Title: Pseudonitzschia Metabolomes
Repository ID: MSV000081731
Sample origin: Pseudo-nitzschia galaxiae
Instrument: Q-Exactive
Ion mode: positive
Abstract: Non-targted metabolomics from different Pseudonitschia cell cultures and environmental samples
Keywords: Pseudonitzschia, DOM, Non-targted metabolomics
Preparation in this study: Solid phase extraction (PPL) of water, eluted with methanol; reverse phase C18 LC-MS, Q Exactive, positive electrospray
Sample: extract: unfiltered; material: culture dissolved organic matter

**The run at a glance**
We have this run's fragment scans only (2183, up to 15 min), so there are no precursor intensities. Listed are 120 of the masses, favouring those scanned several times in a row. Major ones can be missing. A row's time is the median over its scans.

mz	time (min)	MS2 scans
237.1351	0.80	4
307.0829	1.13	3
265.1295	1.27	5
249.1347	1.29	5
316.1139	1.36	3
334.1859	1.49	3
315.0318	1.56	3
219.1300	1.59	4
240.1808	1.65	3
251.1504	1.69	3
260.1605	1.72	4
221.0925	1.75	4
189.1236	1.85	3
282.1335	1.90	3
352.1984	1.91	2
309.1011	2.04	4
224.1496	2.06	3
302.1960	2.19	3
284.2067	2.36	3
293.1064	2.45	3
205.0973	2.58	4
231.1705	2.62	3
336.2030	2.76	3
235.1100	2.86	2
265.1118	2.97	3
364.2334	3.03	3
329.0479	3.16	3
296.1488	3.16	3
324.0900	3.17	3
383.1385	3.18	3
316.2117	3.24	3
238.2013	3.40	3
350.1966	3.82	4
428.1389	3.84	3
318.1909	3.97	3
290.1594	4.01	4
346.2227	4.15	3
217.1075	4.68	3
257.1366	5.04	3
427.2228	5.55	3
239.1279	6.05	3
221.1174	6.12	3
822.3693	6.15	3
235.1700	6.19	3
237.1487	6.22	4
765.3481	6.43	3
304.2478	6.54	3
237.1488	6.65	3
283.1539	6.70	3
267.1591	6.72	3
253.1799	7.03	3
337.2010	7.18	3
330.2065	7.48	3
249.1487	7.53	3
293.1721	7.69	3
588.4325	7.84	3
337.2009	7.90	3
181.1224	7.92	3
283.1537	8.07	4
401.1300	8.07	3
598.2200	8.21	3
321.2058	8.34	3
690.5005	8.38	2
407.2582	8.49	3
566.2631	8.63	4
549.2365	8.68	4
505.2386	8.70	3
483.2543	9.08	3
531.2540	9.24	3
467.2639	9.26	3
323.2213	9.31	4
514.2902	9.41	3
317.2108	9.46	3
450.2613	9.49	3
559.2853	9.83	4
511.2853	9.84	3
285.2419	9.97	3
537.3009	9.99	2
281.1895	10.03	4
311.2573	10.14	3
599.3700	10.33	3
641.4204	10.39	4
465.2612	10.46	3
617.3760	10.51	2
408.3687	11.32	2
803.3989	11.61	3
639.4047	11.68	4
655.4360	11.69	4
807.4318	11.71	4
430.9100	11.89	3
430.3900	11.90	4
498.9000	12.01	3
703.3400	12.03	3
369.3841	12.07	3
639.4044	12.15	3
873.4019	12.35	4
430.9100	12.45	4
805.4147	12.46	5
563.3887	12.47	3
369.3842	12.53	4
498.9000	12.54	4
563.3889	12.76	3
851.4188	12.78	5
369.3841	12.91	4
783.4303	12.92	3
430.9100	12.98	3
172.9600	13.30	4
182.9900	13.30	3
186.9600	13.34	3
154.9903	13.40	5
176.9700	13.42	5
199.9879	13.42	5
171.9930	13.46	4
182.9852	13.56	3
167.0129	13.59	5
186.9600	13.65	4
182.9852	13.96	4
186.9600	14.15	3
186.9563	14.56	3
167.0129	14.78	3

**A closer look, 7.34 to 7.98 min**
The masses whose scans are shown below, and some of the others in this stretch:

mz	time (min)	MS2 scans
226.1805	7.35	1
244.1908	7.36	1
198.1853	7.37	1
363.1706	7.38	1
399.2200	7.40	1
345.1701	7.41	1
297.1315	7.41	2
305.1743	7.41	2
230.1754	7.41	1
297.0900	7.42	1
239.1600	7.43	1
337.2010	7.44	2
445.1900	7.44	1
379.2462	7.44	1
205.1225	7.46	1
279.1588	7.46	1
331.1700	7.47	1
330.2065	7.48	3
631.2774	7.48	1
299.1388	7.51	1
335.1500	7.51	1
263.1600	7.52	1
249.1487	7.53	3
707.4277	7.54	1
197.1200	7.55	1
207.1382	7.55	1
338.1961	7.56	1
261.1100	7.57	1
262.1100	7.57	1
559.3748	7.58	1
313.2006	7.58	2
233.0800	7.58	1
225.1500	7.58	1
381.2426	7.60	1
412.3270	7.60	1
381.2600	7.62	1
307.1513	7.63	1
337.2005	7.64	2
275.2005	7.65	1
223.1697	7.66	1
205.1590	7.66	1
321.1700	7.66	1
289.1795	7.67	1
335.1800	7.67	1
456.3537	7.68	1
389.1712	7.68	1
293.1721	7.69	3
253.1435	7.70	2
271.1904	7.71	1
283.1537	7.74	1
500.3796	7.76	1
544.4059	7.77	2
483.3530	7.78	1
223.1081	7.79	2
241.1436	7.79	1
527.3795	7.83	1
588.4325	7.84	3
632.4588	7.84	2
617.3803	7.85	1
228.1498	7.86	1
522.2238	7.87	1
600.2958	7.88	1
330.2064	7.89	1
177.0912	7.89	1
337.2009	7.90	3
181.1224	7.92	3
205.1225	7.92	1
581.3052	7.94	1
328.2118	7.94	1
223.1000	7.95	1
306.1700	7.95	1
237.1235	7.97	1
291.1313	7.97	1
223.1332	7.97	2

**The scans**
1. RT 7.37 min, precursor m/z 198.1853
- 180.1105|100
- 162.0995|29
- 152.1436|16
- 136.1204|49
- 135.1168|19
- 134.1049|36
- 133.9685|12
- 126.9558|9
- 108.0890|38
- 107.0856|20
Composition C12H24NO+; not identified further. A better scan would help confirm this. Some main peaks are unassigned, so the spectrum may be mixed.

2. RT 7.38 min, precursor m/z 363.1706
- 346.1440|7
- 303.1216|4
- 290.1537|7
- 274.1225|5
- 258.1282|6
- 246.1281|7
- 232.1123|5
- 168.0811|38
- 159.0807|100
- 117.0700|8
C22H23N2O3+; most likely C22H22N2O3 as [M+H]+. No structure assigned. Estimated probability 0.77.
Peak formulas, by exact mass:
  m/z 346.1440 C22H20NO3+ loss of NH3
  m/z 290.1537 C20H20NO+ loss of C2H3NO2
  m/z 274.1225 C19H16NO+ loss of C3H7NO2
  m/z 258.1282 C19H16N+ loss of C3H7NO3
  m/z 246.1281 C18H16N+ loss of C4H7NO3
  m/z 232.1123 C17H14N+ loss of C5H9NO3
  m/z 168.0811 C12H10N+ loss of C10H13NO3
  m/z 159.0807 C11H11O+
  m/z 117.0700 C9H9+

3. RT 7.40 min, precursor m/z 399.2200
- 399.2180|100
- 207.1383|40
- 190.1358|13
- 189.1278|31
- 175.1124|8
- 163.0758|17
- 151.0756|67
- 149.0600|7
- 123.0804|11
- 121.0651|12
Formula candidates: C21H35O5S+ 0.87. Assuming C21H35O5S+: assigned ions: 207.1383 C13H19O2+, 189.1278 C13H17O+, 175.1124 C12H15O+, 163.0758 C10H11O2+, 151.0756 C9H11O2+, 149.0600 C9H9O2+, 123.0804 C8H11O+, 121.0651 C8H9O+.

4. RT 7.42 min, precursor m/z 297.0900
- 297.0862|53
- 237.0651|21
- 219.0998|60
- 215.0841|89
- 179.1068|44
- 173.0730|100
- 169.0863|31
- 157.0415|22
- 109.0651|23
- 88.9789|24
By mass alone: 169.0863 C9H13O3+, 109.0651 C7H9O+.

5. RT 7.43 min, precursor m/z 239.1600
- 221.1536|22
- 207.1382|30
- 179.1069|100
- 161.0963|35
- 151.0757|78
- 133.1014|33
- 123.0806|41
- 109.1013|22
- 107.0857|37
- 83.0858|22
By mass alone: 83.0858 C6H11+.

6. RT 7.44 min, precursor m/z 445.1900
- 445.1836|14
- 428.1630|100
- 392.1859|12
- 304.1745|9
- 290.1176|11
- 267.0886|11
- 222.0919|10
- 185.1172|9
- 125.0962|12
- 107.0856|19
Formula candidates: C23H30N2O5P+ 0.12. Mass differences fit NH3 to 428.1630. By mass alone: 125.0962 C8H13O+, 107.0856 C8H11+.

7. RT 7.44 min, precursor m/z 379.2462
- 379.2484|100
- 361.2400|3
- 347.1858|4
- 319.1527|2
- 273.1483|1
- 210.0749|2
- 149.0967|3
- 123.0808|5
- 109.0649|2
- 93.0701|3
By mass alone: 149.0967 C10H13O+, 123.0808 C8H11O+, 109.0649 C7H9O+, 93.0701 C7H9+.

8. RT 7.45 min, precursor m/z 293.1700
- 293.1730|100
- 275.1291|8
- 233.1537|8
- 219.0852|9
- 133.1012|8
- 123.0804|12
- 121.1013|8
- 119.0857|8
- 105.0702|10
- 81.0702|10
By mass alone: 133.1012 C10H13+, 123.0804 C8H11O+, 121.1013 C9H13+, 119.0857 C9H11+, 105.0702 C8H9+, 81.0702 C6H9+.

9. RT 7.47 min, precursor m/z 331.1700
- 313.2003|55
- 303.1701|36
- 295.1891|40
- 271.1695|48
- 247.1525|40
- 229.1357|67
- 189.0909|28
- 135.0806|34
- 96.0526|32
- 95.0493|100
By mass alone: 135.0806 C9H11O+, 95.0493 C6H7O+.

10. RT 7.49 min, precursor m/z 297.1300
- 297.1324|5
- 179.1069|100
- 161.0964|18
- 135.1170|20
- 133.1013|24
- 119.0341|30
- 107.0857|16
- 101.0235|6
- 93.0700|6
By mass alone: 135.1170 C10H15+, 133.1013 C10H13+, 119.0341 C4H7O4+, 107.0857 C8H11+, 101.0235 C4H5O3+, 93.0700 C7H9+.

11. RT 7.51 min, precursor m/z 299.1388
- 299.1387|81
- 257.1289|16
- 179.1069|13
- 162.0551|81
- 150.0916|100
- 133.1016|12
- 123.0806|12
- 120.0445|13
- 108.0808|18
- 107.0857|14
Composition C17H19N2O3+; not identified further. Estimated probability 0.94.
Peak formulas, by exact mass:
  m/z 299.1387 C17H19N2O3+ (precursor)
  m/z 257.1289 C15H17N2O2+ loss of C2H2O
  m/z 179.1069 C11H15O2+ loss of C6H4N2O
  m/z 162.0551 C9H8NO2+ loss of C8H11NO
  m/z 150.0916 C9H12NO+ loss of C8H7NO2
  m/z 133.1016 C10H13+ loss of C7H6N2O3
  m/z 123.0806 C8H11O+ loss of C9H8N2O2
  m/z 120.0445 C7H6NO+ loss of C10H13NO2
  m/z 108.0808 C7H10N+ loss of C10H9NO3
  m/z 107.0857 C8H11+ loss of C9H8N2O3

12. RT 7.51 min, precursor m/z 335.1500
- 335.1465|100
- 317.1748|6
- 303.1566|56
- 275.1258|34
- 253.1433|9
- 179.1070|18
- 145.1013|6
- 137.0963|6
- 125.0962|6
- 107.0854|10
By mass alone: 145.1013 C11H13+, 137.0963 C9H13O+, 125.0962 C8H13O+, 107.0854 C8H11+.

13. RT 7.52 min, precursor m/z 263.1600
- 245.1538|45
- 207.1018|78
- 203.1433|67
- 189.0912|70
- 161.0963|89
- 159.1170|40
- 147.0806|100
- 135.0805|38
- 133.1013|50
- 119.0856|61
No annotation.

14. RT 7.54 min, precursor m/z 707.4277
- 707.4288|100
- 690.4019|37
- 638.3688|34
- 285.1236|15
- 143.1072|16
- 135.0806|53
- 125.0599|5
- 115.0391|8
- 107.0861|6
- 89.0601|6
Formula candidates: C41H59N2O8+ 0.50. Mass differences fit NH3 to 690.4019. By mass alone: 143.1072 C8H15O2+, 135.0806 C9H11O+, 125.0599 C7H9O2+, 115.0391 C5H7O3+, 107.0861 C8H11+, 89.0601 C4H9O2+.

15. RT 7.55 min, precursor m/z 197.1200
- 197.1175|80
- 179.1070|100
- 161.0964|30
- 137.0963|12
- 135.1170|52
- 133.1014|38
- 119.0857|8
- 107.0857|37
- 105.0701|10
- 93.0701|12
C11H17O3+; most likely C11H16O3 as [M+H]+. No structure assigned. Estimated probability 0.86.
Peak formulas, by exact mass:
  m/z 197.1175 C11H17O3+ (precursor)
  m/z 179.1070 C11H15O2+ loss of H2O
  m/z 161.0964 C11H13O+ loss of 2 H2O
  m/z 137.0963 C9H13O+ loss of C2H4O2
  m/z 135.1170 C10H15+ loss of CH2O3
  m/z 133.1014 C10H13+ loss of CH2O2 + H2O
  m/z 119.0857 C9H11+ loss of C2H6O3
  m/z 107.0857 C8H11+ loss of C3H6O3
  m/z 105.0701 C8H9+ loss of C3H8O3
  m/z 93.0701 C7H9+ loss of C4H8O3
Possible structures for C11H16O3 [M+H]+ (probability):
  Loliolide, CC1(C)CC(O)CC2(C)OC(=O)C=C12: 29%
  something else: 71%

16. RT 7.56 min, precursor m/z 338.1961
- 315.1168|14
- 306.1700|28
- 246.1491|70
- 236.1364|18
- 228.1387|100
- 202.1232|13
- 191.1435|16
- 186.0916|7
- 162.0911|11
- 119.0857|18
Tentative composition C18H28NO5+. Another ion of the same compound would help confirm this. Estimated probability 0.59.
Peak formulas, by exact mass:
  m/z 306.1700 C17H24NO4+ loss of CH4O
  m/z 246.1491 C15H20NO2+ loss of C3H8O3
  m/z 228.1387 C15H18NO+
  m/z 202.1232 C13H16NO+ loss of C5H12O4
  m/z 191.1435 C13H19O+ loss of C5H9NO4
  m/z 162.0911 C10H12NO+ loss of C8H16O4
  m/z 119.0857 C9H11+

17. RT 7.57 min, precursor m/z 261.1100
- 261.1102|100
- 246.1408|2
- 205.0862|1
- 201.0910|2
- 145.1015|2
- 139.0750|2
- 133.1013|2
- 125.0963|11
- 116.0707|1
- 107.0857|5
C13H18NaO4+; most likely C13H18O4 as [M+Na]+. No structure assigned. A better scan would help confirm this. Estimated probability 0.82.
Peak formulas, by exact mass:
  m/z 261.1102 C13H18NaO4+ (precursor)
  m/z 205.0862 C12H13O3+
  m/z 201.0910 C13H13O2+
  m/z 145.1015 C11H13+ loss of C2H5NaO4
  m/z 139.0750 C8H11O2+ loss of C5H7NaO2
  m/z 133.1013 C10H13+ loss of C3H5NaO4
  m/z 125.0963 C8H13O+ loss of C5H5NaO3
  m/z 107.0857 C8H11+ loss of C5H7NaO4

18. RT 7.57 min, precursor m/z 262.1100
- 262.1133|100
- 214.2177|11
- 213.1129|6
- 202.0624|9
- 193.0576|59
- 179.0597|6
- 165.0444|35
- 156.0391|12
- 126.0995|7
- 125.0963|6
By mass alone: 125.0963 C8H13O+.

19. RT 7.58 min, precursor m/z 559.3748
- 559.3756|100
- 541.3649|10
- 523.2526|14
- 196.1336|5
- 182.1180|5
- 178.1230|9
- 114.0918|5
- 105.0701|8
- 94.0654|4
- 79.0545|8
Tentative composition C32H51N2O6+. Estimated probability 0.84. Likely class: Steroids and steroid derivatives. A better scan would help confirm this.
Peak formulas, by exact mass:
  m/z 559.3756 C32H51N2O6+ (precursor)
  m/z 541.3649 C32H49N2O5+ loss of H2O
  m/z 196.1336 C11H18NO2+
  m/z 182.1180 C10H16NO2+
  m/z 178.1230 C11H16NO+
  m/z 114.0918 C6H12NO+
  m/z 105.0701 C8H9+
  m/z 94.0654 C6H8N+
  m/z 79.0545 C6H7+

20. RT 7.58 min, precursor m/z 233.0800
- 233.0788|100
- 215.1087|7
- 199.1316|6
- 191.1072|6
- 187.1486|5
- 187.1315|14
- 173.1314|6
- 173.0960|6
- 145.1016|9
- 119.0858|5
By mass alone: 145.1016 C11H13+, 119.0858 C9H11+.

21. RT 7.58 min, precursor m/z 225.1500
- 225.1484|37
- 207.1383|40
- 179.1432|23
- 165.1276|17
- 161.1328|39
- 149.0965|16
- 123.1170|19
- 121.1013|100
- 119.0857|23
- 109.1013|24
By mass alone: 165.1276 C11H17O+, 161.1328 C12H17+, 149.0965 C10H13O+, 123.1170 C9H15+, 121.1013 C9H13+, 119.0857 C9H11+, 109.1013 C8H13+.

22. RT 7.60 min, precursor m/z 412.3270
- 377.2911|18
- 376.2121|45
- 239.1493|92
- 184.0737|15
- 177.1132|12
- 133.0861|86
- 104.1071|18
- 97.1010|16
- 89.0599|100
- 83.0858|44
C20H46NO7+; most likely C20H42O7 as [M+NH4]+. No structure assigned. Estimated probability 0.96.
Peak formulas, by exact mass:
  m/z 377.2911 C20H41O6+ loss of H2O + NH3
  m/z 239.1493 C10H23O6+ loss of C10H23NO
  m/z 177.1132 C8H17O4+
  m/z 133.0861 C6H13O3+
  m/z 97.1010 C7H13+
  m/z 89.0599 C4H9O2+
  m/z 83.0858 C6H11+
Possible structures for C20H42O7 [M+NH4]+ (probability):
  OCCCCCCCCCCOCCOCCOCCOCCOCCO (in silico): 9%
  CCCCCCCCC(O)COCCOCCOCCOCCOCCO: 7%
  something else: 84%

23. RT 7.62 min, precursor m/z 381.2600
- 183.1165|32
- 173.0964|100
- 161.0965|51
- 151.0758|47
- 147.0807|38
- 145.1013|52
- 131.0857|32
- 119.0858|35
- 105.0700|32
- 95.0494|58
By mass alone: 151.0758 C9H11O2+, 145.1013 C11H13+, 131.0857 C10H11+, 119.0858 C9H11+, 105.0700 C8H9+, 95.0494 C6H7O+.

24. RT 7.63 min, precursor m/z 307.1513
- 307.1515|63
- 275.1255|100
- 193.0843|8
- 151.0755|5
Mass differences fit CH4O to 275.1255.

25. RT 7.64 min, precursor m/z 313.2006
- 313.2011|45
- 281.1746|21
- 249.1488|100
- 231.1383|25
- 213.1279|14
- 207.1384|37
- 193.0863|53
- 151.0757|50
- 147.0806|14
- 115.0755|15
C17H29O5+; most likely C17H28O5 as [M+H]+. No structure assigned. Estimated probability 0.83.
Peak formulas, by exact mass:
  m/z 313.2011 C17H29O5+ (precursor)
  m/z 281.1746 C16H25O4+ loss of CH4O
  m/z 249.1488 C15H21O3+
  m/z 231.1383 C15H19O2+
  m/z 213.1279 C15H17O+
  m/z 207.1384 C13H19O2+ loss of C4H10O3
  m/z 151.0757 C9H11O2+ loss of C8H18O3
  m/z 147.0806 C10H11O+
  m/z 115.0755 C6H11O2+ loss of C11H18O3
Possible structures for C17H28O5 [M+H]+ (probability):
  Arteether, CCOC1OC2OC3(C)CCC4C(C)CCC(C1C)C24OO3: 11%
  methyl 9-(2-methoxy-3,4-dimethyl-5-oxofuran-2-yl)nonanoate, COC(=O)CCCCCCCCC1(OC)OC(=O)C(C)=C1C: 10%
  something else: 79%

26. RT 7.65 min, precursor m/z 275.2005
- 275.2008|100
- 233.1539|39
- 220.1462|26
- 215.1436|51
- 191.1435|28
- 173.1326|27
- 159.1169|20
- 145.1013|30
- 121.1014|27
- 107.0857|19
Composition C18H27O2+; not identified further. Estimated probability 1.00.
Peak formulas, by exact mass:
  m/z 275.2008 C18H27O2+ (precursor)
  m/z 233.1539 C15H21O2+ loss of C3H6
  m/z 220.1462 C14H20O2+•
  m/z 215.1436 C15H19O+ loss of C3H8O
  m/z 191.1435 C13H19O+ loss of C5H8O
  m/z 173.1326 C13H17+ loss of C5H10O2
  m/z 159.1169 C12H15+ loss of C6H12O2
  m/z 145.1013 C11H13+ loss of C7H14O2
  m/z 121.1014 C9H13+ loss of C9H14O2
  m/z 107.0857 C8H11+ loss of C10H16O2

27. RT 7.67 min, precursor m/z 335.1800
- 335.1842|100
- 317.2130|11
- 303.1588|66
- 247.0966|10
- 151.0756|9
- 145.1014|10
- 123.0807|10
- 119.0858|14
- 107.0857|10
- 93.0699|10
Tentative composition C17H28NaO5+. Estimated probability 0.76.
Peak formulas, by exact mass:
  m/z 335.1842 C17H28NaO5+ (precursor)
  m/z 151.0756 C9H11O2+ loss of C8H17NaO3
  m/z 145.1014 C11H13+
  m/z 123.0807 C8H11O+
  m/z 119.0858 C9H11+
  m/z 107.0857 C8H11+
  m/z 93.0699 C7H9+

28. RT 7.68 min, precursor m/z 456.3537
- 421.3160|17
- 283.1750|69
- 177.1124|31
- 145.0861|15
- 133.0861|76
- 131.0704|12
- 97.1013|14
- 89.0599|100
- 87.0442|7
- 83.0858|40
C22H50NO8+; most likely C22H46O8 as [M+NH4]+. No structure assigned. Estimated probability 0.99.
Peak formulas, by exact mass:
  m/z 421.3160 C22H45O7+ loss of H2O + NH3
  m/z 283.1750 C12H27O7+ loss of C10H23NO
  m/z 177.1124 C8H17O4+
  m/z 145.0861 C7H13O3+
  m/z 133.0861 C6H13O3+
  m/z 131.0704 C6H11O3+
  m/z 97.1013 C7H13+
  m/z 89.0599 C4H9O2+
  m/z 87.0442 C4H7O2+
  m/z 83.0858 C6H11+

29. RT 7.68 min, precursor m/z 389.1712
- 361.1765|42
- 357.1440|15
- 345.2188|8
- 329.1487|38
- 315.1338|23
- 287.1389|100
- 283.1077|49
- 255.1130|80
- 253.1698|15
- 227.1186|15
C20H25N2O6+; most likely C20H24N2O6 as [M+H]+. No structure assigned. Estimated probability 0.89.
Peak formulas, by exact mass:
  m/z 361.1765 C19H25N2O5+ loss of CO
  m/z 357.1440 C19H21N2O5+ loss of CH4O
  m/z 315.1338 C17H19N2O4+ loss of C3H6O2
  m/z 287.1389 C16H19N2O3+ loss of C4H6O3
  m/z 283.1077 C16H15N2O3+ loss of C4H10O3
  m/z 255.1130 C15H15N2O2+ loss of C5H10O4
  m/z 253.1698 C17H21N2+ loss of C3H4O6
  m/z 227.1186 C14H15N2O+ loss of C6H10O5

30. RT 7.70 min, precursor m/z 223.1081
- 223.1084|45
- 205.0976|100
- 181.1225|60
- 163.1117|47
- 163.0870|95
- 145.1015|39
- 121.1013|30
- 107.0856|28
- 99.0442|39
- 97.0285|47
Tentative composition C11H15N2O3+. Estimated probability 0.63.
Peak formulas, by exact mass:
  m/z 223.1084 C11H15N2O3+ (precursor)
  m/z 205.0976 C11H13N2O2+ loss of H2O
  m/z 163.0870 C9H11N2O+ loss of C2H4O2
  m/z 121.1013 C9H13+ loss of C2H2N2O3
  m/z 107.0856 C8H11+ loss of C3H4N2O3
  m/z 99.0442 C5H7O2+ loss of C6H8N2O
  m/z 97.0285 C5H5O2+ loss of C6H10N2O

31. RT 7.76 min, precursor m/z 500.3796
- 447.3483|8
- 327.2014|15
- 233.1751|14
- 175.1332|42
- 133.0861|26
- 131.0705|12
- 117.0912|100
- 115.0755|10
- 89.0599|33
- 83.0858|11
[M+NH4]+ of C24H50O9; probably PPG (8), CC(O)COC(C)COC(C)COC(C)COC(C)COC(C)COC(C)COC(C)CO or a near isomer. Estimated probability 0.79.
Peak formulas, by exact mass:
  m/z 327.2014 C14H31O8+ loss of C10H23NO
  m/z 233.1751 C12H25O4+
  m/z 175.1332 C9H19O3+
  m/z 133.0861 C6H13O3+
  m/z 131.0705 C6H11O3+
  m/z 117.0912 C6H13O2+
  m/z 115.0755 C6H11O2+
  m/z 89.0599 C4H9O2+
  m/z 83.0858 C6H11+
Possible structures for C24H50O9 [M+NH4]+ (probability):
  PPG (8), CC(O)COC(C)COC(C)COC(C)COC(C)COC(C)COC(C)COC(C)CO: 46%
  CC(O)COC(C)COC(C)COC(C)COCC(C)OCC(C)OCC(C)OCC(C)O: 11%
  OCCCOCCCOCCCOCCCOCCCOCCCOCCCOCCCO: 7%
  something else: 36%

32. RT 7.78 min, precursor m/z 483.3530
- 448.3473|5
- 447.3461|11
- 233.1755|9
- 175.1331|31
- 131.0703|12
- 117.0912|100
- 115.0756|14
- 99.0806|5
Appears at about the same time as scan 31, and the two masses fit one molecule, C24H50O9, as [M+NH4]+ there and [M+H]+ here. [M+H]+ of C24H50O9; best candidate, uncertain: PPG (8), CC(O)COC(C)COC(C)COC(C)COC(C)COC(C)COC(C)COC(C)CO. Estimated probability 0.60.
Peak formulas, by exact mass:
  m/z 233.1755 C12H25O4+
  m/z 175.1331 C9H19O3+
  m/z 131.0703 C6H11O3+
  m/z 117.0912 C6H13O2+
  m/z 115.0756 C6H11O2+
  m/z 99.0806 C6H11O+
Possible structures for C24H50O9 [M+H]+ (probability):
  PPG (8), CC(O)COC(C)COC(C)COC(C)COC(C)COC(C)COC(C)COC(C)CO: 60%
  CC(O)COC(C)COC(C)COC(C)COCC(C)OCC(C)OCC(C)OCC(C)O: 6%
  OCCCOCCCOCCCOCCCOCCCOCCCOCCCOCCCO: 6%
  something else: 28%

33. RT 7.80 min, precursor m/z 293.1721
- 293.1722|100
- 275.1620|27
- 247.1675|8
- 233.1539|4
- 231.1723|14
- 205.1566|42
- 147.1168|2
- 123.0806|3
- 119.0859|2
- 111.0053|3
C15H26NaO4+; most likely C15H26O4 as [M+Na]+. No structure assigned. Estimated probability 0.80.
Peak formulas, by exact mass:
  m/z 293.1722 C15H26NaO4+ (precursor)
  m/z 275.1620 C15H24NaO3+ loss of H2O
  m/z 247.1675 C14H24NaO2+ loss of CH2O2
  m/z 233.1539 C15H21O2+
  m/z 231.1723 C14H24NaO+ loss of CH2O3
  m/z 205.1566 C12H22NaO+ loss of C3H4O3
  m/z 147.1168 C11H15+
  m/z 123.0806 C8H11O+ loss of C7H15NaO3
  m/z 119.0859 C9H11+
  m/z 111.0053 C3H4NaO3+ loss of C12H22O

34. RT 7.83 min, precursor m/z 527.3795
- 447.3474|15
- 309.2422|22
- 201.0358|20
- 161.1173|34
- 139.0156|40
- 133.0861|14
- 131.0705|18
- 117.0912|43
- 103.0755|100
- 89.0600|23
C26H55O10+; most likely C26H54O10 as [M+H]+. No structure assigned. Estimated probability 0.95.
Peak formulas, by exact mass:
  m/z 161.1173 C8H17O3+
  m/z 133.0861 C6H13O3+
  m/z 131.0705 C6H11O3+
  m/z 117.0912 C6H13O2+
  m/z 103.0755 C5H11O2+
  m/z 89.0600 C4H9O2+

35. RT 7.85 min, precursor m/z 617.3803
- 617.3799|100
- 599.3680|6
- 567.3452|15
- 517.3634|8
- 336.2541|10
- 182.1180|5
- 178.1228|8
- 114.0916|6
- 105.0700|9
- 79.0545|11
Formula candidates: C34H53N2O8+ 0.88. Top candidate: [M+H]+ of C34H52N2O8. Assuming C34H53N2O8+: assigned product ions: 599.3680 C34H51N2O7+, 567.3452 C33H47N2O6+, 517.3634 C30H49N2O5+, 336.2541 C20H34NO3+, 182.1180 C10H16NO2+, 178.1228 C11H16NO+, 114.0916 C6H12NO+, 105.0700 C8H9+, 79.0545 C6H7+.

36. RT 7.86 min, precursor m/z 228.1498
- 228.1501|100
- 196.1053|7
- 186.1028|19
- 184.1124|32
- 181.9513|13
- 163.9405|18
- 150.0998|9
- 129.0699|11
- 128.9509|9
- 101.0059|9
Tentative composition C14H18N3+. A better scan would help confirm this.

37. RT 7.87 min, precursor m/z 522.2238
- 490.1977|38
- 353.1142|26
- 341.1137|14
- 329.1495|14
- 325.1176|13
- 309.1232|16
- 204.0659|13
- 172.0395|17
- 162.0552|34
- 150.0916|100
C28H32N3O7+; most likely C28H31N3O7 as [M+H]+. No structure assigned. Estimated probability 0.96.
Peak formulas, by exact mass:
  m/z 490.1977 C27H28N3O6+ loss of CH4O
  m/z 353.1142 C19H17N2O5+ loss of C9H15NO2
  m/z 341.1137 C18H17N2O5+ loss of C10H15NO2
  m/z 329.1495 C18H21N2O4+ loss of C10H11NO3
  m/z 325.1176 C18H17N2O4+ loss of C10H15NO3
  m/z 309.1232 C18H17N2O3+
  m/z 204.0659 C11H10NO3+
  m/z 172.0395 C10H6NO2+
  m/z 162.0552 C9H8NO2+
  m/z 150.0916 C9H12NO+

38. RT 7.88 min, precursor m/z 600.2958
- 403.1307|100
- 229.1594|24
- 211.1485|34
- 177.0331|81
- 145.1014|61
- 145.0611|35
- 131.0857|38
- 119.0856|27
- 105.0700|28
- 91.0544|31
By mass alone: 145.1014 C11H13+, 145.0611 C5H9N2O3+, 131.0857 C10H11+, 119.0856 C9H11+, 105.0700 C8H9+, 91.0544 C7H7+. Possible markers: 91.0544 (benzyl or tropylium).

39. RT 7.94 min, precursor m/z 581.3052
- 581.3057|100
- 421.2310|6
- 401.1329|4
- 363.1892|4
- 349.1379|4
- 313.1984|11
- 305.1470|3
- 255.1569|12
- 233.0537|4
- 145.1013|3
Tentative composition C27H46N2NaO10+. Estimated probability 0.54.
Peak formulas, by exact mass:
  m/z 581.3057 C27H46N2NaO10+ (precursor)
  m/z 421.2310 C20H34N2NaO6+ loss of C7H12O4
  m/z 401.1329 C17H23NO10+•
  m/z 363.1892 C17H28N2NaO5+
  m/z 349.1379 C15H22N2NaO6+
  m/z 313.1984 C15H30NaO5+
  m/z 305.1470 C14H22N2NaO4+
  m/z 255.1569 C12H24NaO4+
  m/z 233.0537 C9H10N2NaO4+
  m/z 145.1013 C11H13+

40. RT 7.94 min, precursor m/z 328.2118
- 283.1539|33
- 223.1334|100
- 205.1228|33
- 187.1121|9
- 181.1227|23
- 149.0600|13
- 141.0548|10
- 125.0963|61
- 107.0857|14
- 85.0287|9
C17H30NO5+; most likely C17H26O5 as [M+NH4]+. No structure assigned. Estimated probability 0.86.
Peak formulas, by exact mass:
  m/z 283.1539 C15H23O5+ loss of C2H7N
  m/z 223.1334 C13H19O3+ loss of C4H11NO2
  m/z 181.1227 C11H17O2+ loss of C6H13NO3
  m/z 149.0600 C9H9O2+
  m/z 141.0548 C7H9O3+ loss of C10H21NO2
  m/z 125.0963 C8H13O+
  m/z 107.0857 C8H11+
  m/z 85.0287 C4H5O2+

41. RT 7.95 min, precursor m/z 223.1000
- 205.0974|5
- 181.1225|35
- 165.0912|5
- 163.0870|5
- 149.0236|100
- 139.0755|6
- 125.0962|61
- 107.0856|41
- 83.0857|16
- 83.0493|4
Tentative composition C9H19O4S+. This spectrum alone may not be enough to confirm it.

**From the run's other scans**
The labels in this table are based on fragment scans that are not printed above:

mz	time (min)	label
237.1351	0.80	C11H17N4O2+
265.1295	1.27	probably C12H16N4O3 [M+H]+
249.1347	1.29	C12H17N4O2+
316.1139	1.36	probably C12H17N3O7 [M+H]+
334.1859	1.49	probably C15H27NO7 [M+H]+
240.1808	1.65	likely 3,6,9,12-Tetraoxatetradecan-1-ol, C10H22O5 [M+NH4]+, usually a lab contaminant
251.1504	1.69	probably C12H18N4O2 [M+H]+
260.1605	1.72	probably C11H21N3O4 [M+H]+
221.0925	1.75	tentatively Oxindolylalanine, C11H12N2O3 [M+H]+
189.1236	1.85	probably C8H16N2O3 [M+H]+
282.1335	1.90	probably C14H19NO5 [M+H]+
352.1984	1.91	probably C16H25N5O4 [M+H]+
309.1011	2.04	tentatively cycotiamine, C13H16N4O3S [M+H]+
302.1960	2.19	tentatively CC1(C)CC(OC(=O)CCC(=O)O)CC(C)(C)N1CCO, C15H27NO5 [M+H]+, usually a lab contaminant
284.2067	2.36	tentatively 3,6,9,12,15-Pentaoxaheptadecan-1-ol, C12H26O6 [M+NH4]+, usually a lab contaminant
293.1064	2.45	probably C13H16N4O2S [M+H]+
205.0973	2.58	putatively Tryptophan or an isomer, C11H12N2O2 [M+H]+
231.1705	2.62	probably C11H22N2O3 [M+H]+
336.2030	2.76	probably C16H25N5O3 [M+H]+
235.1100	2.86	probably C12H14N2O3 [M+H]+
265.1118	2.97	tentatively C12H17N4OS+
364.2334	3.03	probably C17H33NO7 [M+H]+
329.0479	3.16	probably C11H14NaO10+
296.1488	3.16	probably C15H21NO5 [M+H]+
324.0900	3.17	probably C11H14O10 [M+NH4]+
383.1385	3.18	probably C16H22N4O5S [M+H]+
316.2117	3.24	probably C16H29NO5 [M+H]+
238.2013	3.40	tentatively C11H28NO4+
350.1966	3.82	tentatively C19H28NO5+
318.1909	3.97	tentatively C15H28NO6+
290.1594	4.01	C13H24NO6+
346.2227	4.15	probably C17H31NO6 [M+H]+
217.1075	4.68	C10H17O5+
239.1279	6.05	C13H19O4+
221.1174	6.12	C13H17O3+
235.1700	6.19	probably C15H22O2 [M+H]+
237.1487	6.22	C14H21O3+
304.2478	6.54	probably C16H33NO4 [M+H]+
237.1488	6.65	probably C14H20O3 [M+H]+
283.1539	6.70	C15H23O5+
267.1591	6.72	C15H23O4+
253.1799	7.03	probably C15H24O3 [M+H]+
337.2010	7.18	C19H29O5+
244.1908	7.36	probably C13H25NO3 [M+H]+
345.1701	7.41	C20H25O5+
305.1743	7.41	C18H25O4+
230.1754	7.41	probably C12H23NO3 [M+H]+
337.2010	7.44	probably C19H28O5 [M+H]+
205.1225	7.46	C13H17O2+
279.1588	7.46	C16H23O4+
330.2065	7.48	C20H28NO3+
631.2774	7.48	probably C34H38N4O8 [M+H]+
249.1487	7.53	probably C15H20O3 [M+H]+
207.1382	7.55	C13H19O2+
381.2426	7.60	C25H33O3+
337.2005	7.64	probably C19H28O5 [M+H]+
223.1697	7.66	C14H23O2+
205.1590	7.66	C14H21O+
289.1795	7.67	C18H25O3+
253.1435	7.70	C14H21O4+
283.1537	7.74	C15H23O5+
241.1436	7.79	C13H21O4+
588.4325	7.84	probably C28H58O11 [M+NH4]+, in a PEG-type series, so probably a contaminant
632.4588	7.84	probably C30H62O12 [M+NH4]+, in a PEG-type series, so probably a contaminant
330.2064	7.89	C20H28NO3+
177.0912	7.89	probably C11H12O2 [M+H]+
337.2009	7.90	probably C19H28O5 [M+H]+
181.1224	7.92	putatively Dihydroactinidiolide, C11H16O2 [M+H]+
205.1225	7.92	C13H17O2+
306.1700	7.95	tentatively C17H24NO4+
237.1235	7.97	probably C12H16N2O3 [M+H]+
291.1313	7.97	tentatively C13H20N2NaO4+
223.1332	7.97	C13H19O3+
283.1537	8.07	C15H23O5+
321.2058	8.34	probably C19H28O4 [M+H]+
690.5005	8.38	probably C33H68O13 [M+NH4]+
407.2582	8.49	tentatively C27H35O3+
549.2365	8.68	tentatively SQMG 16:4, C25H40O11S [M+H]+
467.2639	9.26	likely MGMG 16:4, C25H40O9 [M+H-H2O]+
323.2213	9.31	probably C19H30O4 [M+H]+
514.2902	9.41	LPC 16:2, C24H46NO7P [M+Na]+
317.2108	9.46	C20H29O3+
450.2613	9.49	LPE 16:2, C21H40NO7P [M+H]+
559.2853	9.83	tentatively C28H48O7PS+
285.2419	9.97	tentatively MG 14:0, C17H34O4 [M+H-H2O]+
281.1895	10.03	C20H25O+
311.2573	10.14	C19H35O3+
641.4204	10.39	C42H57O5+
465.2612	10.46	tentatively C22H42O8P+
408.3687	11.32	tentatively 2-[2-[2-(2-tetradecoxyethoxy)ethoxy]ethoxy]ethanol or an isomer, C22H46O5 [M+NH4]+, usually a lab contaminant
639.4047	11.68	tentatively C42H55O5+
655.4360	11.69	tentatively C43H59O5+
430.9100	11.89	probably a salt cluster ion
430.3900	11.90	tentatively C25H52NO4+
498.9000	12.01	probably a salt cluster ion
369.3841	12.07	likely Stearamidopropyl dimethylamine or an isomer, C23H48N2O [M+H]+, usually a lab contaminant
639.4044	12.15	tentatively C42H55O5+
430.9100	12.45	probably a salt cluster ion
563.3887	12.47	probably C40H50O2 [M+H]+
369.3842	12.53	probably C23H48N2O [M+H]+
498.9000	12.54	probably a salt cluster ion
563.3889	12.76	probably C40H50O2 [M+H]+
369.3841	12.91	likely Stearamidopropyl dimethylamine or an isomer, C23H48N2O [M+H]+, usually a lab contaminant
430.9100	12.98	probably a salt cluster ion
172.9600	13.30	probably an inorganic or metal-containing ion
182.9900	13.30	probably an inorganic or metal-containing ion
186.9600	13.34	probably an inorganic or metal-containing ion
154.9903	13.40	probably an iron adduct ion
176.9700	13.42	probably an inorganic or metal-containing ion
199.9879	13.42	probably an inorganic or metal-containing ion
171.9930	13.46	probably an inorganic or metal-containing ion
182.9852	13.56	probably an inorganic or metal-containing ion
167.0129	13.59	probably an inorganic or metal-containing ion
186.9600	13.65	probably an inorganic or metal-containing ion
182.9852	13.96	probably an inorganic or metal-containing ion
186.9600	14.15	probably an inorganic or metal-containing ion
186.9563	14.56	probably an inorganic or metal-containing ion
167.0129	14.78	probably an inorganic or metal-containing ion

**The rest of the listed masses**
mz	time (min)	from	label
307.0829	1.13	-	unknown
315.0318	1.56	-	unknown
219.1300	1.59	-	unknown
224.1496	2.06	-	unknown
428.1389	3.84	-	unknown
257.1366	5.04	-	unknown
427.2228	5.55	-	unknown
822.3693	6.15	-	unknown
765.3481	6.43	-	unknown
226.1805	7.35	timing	probably [M+H-H2O]+ of the molecule that gives 244.1908 (C13H25NO3)
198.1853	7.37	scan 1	probably C12H24NO+ (the spectrum may be mixed)
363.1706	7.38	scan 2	probably C22H22N2O3 [M+H]+
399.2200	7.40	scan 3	unknown
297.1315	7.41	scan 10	unknown
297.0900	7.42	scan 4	unknown
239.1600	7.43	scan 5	unknown
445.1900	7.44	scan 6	unknown
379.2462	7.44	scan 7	unknown
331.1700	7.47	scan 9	unknown
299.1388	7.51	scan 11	C17H19N2O3+
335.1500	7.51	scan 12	unknown
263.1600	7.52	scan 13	unknown
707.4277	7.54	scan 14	unknown
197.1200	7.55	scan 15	probably C11H16O3 [M+H]+
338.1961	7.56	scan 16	tentatively C18H28NO5+
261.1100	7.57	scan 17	probably C13H18O4 [M+Na]+
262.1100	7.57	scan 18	unknown
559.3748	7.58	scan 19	tentatively C32H51N2O6+
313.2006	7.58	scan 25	probably C17H28O5 [M+H]+
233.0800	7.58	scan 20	unknown
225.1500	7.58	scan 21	unknown
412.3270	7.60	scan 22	probably C20H42O7 [M+NH4]+, in a PEG-type series, so probably a contaminant
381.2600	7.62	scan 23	unknown
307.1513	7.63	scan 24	unknown
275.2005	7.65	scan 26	C18H27O2+
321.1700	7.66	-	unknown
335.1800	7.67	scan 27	tentatively C17H28NaO5+
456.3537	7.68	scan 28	probably C22H46O8 [M+NH4]+, in a PEG-type series, so probably a contaminant
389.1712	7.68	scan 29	probably C20H24N2O6 [M+H]+
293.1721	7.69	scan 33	probably C15H26O4 [M+Na]+
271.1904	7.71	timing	probably [M+H]+ of the molecule that gives 293.1721 (C15H26O4)
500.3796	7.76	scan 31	likely PPG (8) or an isomer, C24H50O9 [M+NH4]+, usually a lab contaminant
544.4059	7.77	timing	probably [M+NH4]+ of the molecule that gives 527.3795 (C26H54O10)
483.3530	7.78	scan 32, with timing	probably [M+H]+ of the molecule that gives 500.3796 (likely PPG (8) or an isomer), usually a lab contaminant
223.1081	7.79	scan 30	tentatively C11H15N2O3+
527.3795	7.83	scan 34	probably C26H54O10 [M+H]+
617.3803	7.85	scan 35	unknown
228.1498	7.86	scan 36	tentatively C14H18N3+
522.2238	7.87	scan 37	probably C28H31N3O7 [M+H]+
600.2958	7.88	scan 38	unknown
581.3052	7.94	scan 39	tentatively C27H46N2NaO10+
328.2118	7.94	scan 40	probably C17H26O5 [M+NH4]+
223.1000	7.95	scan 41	tentatively C9H19O4S+
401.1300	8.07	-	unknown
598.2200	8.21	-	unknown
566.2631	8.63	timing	probably [M+NH4]+ of the molecule that gives 549.2365 (tentatively SQMG 16:4)
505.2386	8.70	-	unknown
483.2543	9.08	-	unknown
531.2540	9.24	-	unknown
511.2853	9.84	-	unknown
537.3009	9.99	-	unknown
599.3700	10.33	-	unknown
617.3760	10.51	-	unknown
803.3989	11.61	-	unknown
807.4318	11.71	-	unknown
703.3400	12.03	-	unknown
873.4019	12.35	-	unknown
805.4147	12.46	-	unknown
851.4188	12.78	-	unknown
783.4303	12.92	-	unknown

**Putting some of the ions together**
- At 7.36 min, 2 masses probably come from one molecule, C13H25NO3: 244.1908 [M+H]+ and 226.1805 [M+H-H2O]+.
- At 7.69 min, 2 masses probably come from one molecule, C15H26O4: 293.1721 [M+Na]+ and 271.1904 [M+H]+.
- At 7.76 min, 2 masses probably come from one molecule, likely PPG (8) or an isomer (C24H50O9), usually a lab contaminant: 500.3796 [M+NH4]+ and 483.3530 [M+H]+.
- At 7.83 min, 2 masses probably come from one molecule, C26H54O10: 527.3795 [M+H]+ and 544.4059 [M+NH4]+.
- At 8.68 min, 2 masses probably come from one molecule, tentatively SQMG 16:4 (C25H40O11S): 549.2365 [M+H]+ and 566.2631 [M+NH4]+.